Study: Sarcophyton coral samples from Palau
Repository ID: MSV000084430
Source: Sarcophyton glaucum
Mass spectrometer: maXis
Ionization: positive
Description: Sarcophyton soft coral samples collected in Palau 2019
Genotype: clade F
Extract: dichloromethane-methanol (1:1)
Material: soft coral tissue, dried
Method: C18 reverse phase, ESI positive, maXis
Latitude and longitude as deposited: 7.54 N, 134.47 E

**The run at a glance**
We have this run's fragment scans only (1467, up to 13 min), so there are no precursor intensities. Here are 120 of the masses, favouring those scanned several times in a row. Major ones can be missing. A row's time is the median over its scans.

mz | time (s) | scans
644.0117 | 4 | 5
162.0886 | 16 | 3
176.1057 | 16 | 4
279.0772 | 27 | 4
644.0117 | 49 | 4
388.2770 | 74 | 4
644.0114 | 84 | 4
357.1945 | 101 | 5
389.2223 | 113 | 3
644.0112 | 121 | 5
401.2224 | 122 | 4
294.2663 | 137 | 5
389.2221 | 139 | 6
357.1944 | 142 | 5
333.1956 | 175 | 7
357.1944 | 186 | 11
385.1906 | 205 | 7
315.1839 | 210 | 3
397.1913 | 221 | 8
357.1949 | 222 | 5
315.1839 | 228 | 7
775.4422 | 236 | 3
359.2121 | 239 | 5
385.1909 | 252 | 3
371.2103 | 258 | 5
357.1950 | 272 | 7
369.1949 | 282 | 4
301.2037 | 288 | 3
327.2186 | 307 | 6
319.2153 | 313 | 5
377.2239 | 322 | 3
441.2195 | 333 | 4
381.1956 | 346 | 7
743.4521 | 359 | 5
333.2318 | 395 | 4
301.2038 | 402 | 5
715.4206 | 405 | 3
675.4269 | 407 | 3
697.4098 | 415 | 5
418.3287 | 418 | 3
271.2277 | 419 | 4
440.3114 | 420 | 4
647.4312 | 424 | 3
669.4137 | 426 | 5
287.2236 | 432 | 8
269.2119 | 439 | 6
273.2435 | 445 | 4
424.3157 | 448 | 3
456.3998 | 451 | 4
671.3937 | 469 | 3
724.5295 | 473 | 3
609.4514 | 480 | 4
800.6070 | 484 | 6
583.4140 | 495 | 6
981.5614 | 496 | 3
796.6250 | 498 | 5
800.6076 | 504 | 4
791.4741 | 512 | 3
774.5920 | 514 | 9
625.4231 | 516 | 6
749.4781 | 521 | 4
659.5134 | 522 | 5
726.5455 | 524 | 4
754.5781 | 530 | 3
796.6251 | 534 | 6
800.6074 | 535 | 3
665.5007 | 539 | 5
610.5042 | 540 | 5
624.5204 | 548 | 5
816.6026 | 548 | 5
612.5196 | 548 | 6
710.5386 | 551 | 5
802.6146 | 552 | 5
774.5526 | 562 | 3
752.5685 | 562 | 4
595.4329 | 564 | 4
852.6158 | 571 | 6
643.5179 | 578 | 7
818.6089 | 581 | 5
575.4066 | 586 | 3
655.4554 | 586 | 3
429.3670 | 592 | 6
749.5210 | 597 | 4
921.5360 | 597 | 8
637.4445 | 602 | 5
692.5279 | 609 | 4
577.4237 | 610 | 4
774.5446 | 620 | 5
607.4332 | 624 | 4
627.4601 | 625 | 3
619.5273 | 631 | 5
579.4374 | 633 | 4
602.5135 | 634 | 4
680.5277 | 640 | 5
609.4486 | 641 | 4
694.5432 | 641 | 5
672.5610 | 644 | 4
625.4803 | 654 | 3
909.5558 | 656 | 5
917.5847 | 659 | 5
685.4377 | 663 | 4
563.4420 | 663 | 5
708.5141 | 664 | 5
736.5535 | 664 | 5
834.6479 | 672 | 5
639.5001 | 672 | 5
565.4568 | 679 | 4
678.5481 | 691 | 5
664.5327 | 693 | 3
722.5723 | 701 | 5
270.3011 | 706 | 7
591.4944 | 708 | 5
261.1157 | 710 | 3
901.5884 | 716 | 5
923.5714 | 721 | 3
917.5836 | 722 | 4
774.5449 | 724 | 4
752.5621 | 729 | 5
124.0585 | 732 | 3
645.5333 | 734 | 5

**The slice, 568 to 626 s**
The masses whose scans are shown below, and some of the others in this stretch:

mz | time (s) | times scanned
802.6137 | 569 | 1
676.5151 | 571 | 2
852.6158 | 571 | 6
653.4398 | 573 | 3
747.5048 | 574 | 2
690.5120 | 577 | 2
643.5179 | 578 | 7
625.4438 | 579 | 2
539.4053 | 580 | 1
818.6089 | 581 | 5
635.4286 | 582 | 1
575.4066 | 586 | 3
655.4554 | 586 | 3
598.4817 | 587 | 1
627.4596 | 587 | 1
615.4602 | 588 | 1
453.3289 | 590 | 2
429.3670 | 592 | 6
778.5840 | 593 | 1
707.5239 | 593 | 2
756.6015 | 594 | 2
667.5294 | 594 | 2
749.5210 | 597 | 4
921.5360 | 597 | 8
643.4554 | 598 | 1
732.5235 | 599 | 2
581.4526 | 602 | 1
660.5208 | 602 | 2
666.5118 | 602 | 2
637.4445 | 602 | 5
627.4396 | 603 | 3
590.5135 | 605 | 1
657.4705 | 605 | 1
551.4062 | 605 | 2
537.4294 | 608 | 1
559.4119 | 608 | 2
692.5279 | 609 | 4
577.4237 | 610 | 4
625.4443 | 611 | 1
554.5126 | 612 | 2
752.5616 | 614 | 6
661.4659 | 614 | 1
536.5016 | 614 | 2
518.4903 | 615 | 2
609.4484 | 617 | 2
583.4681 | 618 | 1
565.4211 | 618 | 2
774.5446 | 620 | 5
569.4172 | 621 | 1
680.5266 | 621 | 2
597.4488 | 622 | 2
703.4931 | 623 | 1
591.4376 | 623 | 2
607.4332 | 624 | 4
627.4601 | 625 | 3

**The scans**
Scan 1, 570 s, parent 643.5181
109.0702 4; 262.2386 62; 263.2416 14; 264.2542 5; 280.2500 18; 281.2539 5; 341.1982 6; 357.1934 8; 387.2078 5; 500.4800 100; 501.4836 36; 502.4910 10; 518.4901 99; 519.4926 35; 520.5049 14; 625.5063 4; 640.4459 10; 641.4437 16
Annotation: Tentative composition C36H72N2O5P+. Another ion of the same compound would help confirm this.

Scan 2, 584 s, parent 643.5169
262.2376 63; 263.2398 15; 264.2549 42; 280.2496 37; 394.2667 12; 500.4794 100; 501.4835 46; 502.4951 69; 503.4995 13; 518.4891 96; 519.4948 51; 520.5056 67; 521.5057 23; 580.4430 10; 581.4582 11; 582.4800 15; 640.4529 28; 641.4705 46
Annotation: Mass differences fit C2H8NO4P to 502.4951. No formula scored well. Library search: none.

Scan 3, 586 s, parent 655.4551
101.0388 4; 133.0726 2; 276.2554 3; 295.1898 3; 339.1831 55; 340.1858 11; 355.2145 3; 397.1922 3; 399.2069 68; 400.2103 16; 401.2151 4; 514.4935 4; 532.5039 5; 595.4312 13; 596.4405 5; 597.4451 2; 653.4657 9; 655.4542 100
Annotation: Mass differences fit C2H4O2 to 595.4312. By mass alone: 101.0388 C8H5+. No formula scored well. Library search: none.

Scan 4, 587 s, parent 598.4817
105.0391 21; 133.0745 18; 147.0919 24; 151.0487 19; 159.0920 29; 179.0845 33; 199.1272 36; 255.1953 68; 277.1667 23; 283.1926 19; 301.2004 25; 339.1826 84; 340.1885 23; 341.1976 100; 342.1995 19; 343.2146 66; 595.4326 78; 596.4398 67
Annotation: By mass alone: 159.0920 C10H11N2+, 147.0919 C9H11N2+. Often a marker: 159.0920 (tryptophan immonium); isomers are possible. No formula scored well. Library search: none.

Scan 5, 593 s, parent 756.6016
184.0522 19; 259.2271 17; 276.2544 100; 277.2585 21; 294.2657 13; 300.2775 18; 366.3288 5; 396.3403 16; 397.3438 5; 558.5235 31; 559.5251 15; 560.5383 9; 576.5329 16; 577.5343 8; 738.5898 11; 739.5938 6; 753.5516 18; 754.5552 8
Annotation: Tentative composition C43H82NO9+. A better scan would help confirm this. Estimated probability 0.73.
Peak formulas, by exact mass:
  m/z 184.0522 C12H8O2+•
  m/z 259.2271 C15H31O3+
  m/z 276.2544 C15H34NO3+
  m/z 558.5235 C37H68NO2+
  m/z 560.5383 C37H70NO2+
  m/z 576.5329 C37H70NO3+
  m/z 577.5343 C41H69O+
  m/z 738.5898 C43H80NO8+ (loss of H2O)

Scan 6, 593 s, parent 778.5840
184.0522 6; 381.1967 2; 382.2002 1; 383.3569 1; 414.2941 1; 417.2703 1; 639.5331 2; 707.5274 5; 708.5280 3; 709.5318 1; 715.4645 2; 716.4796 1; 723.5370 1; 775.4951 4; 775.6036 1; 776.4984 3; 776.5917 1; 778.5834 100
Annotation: Tentative composition C43H81NNaO9+. Another ion of the same compound would help confirm this.

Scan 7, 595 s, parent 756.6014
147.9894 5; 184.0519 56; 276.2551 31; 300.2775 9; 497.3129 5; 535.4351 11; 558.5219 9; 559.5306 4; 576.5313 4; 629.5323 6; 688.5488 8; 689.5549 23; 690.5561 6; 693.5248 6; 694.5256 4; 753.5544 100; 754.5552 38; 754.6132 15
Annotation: Tentative composition C43H82NO9+. A better scan would help confirm this. Some main peaks are unassigned, so the spectrum may be mixed.

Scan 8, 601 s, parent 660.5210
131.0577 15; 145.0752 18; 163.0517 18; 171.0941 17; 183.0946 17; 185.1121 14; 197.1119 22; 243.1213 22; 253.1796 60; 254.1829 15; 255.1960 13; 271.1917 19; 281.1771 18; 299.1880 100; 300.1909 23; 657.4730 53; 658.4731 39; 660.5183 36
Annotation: No formula scored well. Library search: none.

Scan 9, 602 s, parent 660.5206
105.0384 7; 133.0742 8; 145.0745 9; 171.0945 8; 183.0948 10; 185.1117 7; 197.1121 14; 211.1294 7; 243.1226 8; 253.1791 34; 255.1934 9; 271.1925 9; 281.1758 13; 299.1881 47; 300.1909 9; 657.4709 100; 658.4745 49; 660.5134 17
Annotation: Tentative composition C38H71NNaO6+. Another ion of the same compound would help confirm this. Some main peaks are unassigned, so the spectrum may be mixed.

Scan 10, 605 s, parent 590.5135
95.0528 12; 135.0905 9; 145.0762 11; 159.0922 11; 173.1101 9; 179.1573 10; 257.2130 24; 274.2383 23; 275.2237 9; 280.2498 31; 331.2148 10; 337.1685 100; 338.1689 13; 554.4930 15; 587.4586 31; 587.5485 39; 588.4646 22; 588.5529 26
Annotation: By mass alone: 159.0922 C10H11N2+, 145.0762 C9H9N2+. No formula scored well. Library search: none.

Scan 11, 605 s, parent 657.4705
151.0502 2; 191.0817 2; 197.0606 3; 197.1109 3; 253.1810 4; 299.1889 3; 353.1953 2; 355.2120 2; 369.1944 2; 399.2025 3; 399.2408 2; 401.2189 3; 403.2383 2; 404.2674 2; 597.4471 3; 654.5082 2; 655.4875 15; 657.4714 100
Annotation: Tentative composition C38H66NaO7+. A better scan would help confirm this.

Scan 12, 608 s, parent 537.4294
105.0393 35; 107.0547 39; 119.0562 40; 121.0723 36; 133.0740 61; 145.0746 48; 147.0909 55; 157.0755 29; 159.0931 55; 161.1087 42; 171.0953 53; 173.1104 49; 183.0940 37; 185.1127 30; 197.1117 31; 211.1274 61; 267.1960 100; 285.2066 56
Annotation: By mass alone: 157.0755 C10H9N2+. No formula scored well. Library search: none.

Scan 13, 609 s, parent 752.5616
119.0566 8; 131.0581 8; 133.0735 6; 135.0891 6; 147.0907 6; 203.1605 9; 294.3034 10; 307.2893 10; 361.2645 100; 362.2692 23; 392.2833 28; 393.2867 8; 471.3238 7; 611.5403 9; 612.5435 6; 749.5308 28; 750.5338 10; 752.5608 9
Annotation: Tentative composition C43H79NO7P+. Estimated probability 0.82. Likely class: Glycerophospholipids. A better scan would help confirm this.
Peak formulas, by exact mass:
  m/z 471.3238 C26H48O5P+
  m/z 611.5403 C41H71O3+
  m/z 752.5608 C43H79NO7P+ precursor

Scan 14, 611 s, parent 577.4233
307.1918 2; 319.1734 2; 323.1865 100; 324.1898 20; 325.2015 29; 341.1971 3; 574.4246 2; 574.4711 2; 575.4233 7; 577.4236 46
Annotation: Ranked ion formulas (unconfirmed): C33H57N2O6+, score 0.11. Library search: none.

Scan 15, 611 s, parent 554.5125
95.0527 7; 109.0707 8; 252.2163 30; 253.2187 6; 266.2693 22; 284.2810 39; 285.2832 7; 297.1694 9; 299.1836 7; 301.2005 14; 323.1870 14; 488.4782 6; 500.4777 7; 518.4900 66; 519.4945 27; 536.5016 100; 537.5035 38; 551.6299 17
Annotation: Mass differences fit H2O to 536.5016, 2 H2O to 518.4900. No formula scored well. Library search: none.

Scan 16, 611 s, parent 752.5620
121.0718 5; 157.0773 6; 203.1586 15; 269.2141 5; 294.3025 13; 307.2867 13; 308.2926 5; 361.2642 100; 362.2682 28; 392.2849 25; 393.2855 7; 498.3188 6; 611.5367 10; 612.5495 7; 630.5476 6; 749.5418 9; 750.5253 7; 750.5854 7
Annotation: A weak lead: PE O-38:5, C43H78NO7P, [M+H]+. A better scan would help confirm this. Estimated probability 0.66.
Peak formulas, by exact mass:
  m/z 612.5495 C37H75NO3P+
  m/z 630.5476 C40H72NO4+

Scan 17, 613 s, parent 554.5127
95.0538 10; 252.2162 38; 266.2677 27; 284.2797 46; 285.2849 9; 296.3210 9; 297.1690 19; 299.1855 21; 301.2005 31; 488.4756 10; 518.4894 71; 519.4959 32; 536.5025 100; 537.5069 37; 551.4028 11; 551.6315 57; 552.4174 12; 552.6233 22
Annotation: Mass differences fit H2O to 536.5025, 2 H2O to 518.4894. No formula scored well. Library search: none.

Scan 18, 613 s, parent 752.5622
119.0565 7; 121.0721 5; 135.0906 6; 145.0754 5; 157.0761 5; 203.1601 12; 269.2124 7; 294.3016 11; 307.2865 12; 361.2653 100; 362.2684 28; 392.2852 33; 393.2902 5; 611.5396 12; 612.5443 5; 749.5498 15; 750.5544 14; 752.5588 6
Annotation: A weak lead: PE O-38:5, C43H78NO7P, [M+H]+. A better scan would help confirm this. Estimated probability 0.50.
Peak formulas, by exact mass:
  m/z 611.5396 C41H71O3+

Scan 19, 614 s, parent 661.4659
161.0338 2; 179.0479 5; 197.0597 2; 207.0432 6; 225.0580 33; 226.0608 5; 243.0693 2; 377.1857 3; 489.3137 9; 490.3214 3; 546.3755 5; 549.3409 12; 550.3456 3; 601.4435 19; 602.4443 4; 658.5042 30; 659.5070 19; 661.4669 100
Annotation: Tentative composition C37H66NaO8+.

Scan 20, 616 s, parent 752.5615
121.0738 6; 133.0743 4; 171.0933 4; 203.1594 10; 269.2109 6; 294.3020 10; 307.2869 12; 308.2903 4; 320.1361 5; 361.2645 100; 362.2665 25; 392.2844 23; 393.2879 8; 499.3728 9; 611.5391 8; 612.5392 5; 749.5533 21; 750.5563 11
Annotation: A weak lead: PE O-38:5, C43H78NO7P, [M+H]+. A better scan would help confirm this. Estimated probability 0.52.
Peak formulas, by exact mass:
  m/z 269.2109 C16H29O3+
  m/z 611.5391 C41H71O3+

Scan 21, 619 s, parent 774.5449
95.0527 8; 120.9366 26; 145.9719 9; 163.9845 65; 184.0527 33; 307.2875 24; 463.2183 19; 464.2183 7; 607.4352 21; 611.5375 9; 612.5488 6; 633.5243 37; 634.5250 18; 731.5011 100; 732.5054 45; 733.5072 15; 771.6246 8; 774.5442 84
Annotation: Tentative composition C43H78NNaO7P+. Another ion of the same compound would help confirm this. Estimated probability 0.59.
Peak formulas, by exact mass:
  m/z 464.2183 C22H36NNaO6P+
  m/z 731.5011 C41H73NaO7P+ (loss of C2H5N)
  m/z 774.5442 C43H78NNaO7P+ precursor

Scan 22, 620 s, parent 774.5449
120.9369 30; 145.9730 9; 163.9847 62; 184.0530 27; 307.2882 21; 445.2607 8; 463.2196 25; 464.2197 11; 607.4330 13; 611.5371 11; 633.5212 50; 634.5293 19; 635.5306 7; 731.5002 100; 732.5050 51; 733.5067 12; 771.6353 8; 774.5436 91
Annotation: Tentative composition C43H78NNaO7P+. Another ion of the same compound would help confirm this. Estimated probability 0.68.
Peak formulas, by exact mass:
  m/z 611.5371 C39H72NaO3+
  m/z 633.5212 C41H70NaO3+
  m/z 634.5293 C37H74NNaO3P+
  m/z 731.5002 C41H73NaO7P+ (loss of C2H5N)
  m/z 732.5050 C41H74NaO7P+•
  m/z 774.5436 C43H78NNaO7P+ precursor

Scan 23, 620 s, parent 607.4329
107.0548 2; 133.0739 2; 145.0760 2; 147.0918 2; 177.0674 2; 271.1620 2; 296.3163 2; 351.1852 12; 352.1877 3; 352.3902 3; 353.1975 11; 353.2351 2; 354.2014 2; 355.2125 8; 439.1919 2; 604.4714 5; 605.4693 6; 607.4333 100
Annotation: By mass alone: 147.0918 C9H11N2+, 145.0760 C9H9N2+. No formula scored well. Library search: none.

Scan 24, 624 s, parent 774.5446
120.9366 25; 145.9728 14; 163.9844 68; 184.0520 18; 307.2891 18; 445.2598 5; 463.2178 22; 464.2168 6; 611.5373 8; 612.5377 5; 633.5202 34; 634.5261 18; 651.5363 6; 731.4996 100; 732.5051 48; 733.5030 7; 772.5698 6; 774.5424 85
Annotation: Tentative composition C43H78NNaO7P+. Another ion of the same compound would help confirm this. Estimated probability 0.65.
Peak formulas, by exact mass:
  m/z 464.2168 C22H36NNaO6P+
  m/z 611.5373 C39H72NaO3+
  m/z 633.5202 C41H70NaO3+
  m/z 731.4996 C41H73NaO7P+ (loss of C2H5N)
  m/z 774.5424 C43H78NNaO7P+ precursor

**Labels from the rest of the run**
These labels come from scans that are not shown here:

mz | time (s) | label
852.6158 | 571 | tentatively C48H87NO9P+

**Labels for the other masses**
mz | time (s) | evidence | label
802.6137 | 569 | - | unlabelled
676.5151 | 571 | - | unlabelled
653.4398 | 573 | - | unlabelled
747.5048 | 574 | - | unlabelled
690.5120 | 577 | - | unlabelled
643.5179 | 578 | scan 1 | tentatively C36H72N2O5P+
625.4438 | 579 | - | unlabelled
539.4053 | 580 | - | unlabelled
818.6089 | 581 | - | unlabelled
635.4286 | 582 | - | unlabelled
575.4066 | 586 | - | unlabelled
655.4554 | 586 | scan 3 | unlabelled
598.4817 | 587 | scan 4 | unlabelled
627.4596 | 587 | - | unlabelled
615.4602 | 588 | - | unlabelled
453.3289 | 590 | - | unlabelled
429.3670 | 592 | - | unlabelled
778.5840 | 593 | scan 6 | tentatively C43H81NNaO9+
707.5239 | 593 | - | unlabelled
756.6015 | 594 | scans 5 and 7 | tentatively C43H82NO9+
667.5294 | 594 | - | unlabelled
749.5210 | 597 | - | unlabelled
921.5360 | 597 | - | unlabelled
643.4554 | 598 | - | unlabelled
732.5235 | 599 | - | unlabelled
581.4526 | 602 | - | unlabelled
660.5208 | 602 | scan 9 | tentatively C38H71NNaO6+ (the spectrum may be mixed)
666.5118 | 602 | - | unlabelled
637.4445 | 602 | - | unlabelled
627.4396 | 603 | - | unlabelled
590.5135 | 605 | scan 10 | unlabelled
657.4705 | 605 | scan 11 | tentatively C38H66NaO7+
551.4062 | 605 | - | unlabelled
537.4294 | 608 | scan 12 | unlabelled
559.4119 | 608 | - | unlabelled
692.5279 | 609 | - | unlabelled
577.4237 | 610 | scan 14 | unlabelled
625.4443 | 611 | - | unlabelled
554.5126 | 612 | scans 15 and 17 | unlabelled
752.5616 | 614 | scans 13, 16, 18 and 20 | tentatively PE O-38:5, C43H78NO7P [M+H]+
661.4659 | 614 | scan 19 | tentatively C37H66NaO8+
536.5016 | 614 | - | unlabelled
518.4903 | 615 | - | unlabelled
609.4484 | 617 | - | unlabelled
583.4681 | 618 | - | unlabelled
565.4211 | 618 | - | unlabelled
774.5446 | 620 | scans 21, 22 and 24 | tentatively C43H78NNaO7P+
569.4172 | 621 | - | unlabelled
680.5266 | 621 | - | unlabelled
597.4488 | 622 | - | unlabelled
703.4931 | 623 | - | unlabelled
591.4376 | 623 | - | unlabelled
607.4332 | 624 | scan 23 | unlabelled
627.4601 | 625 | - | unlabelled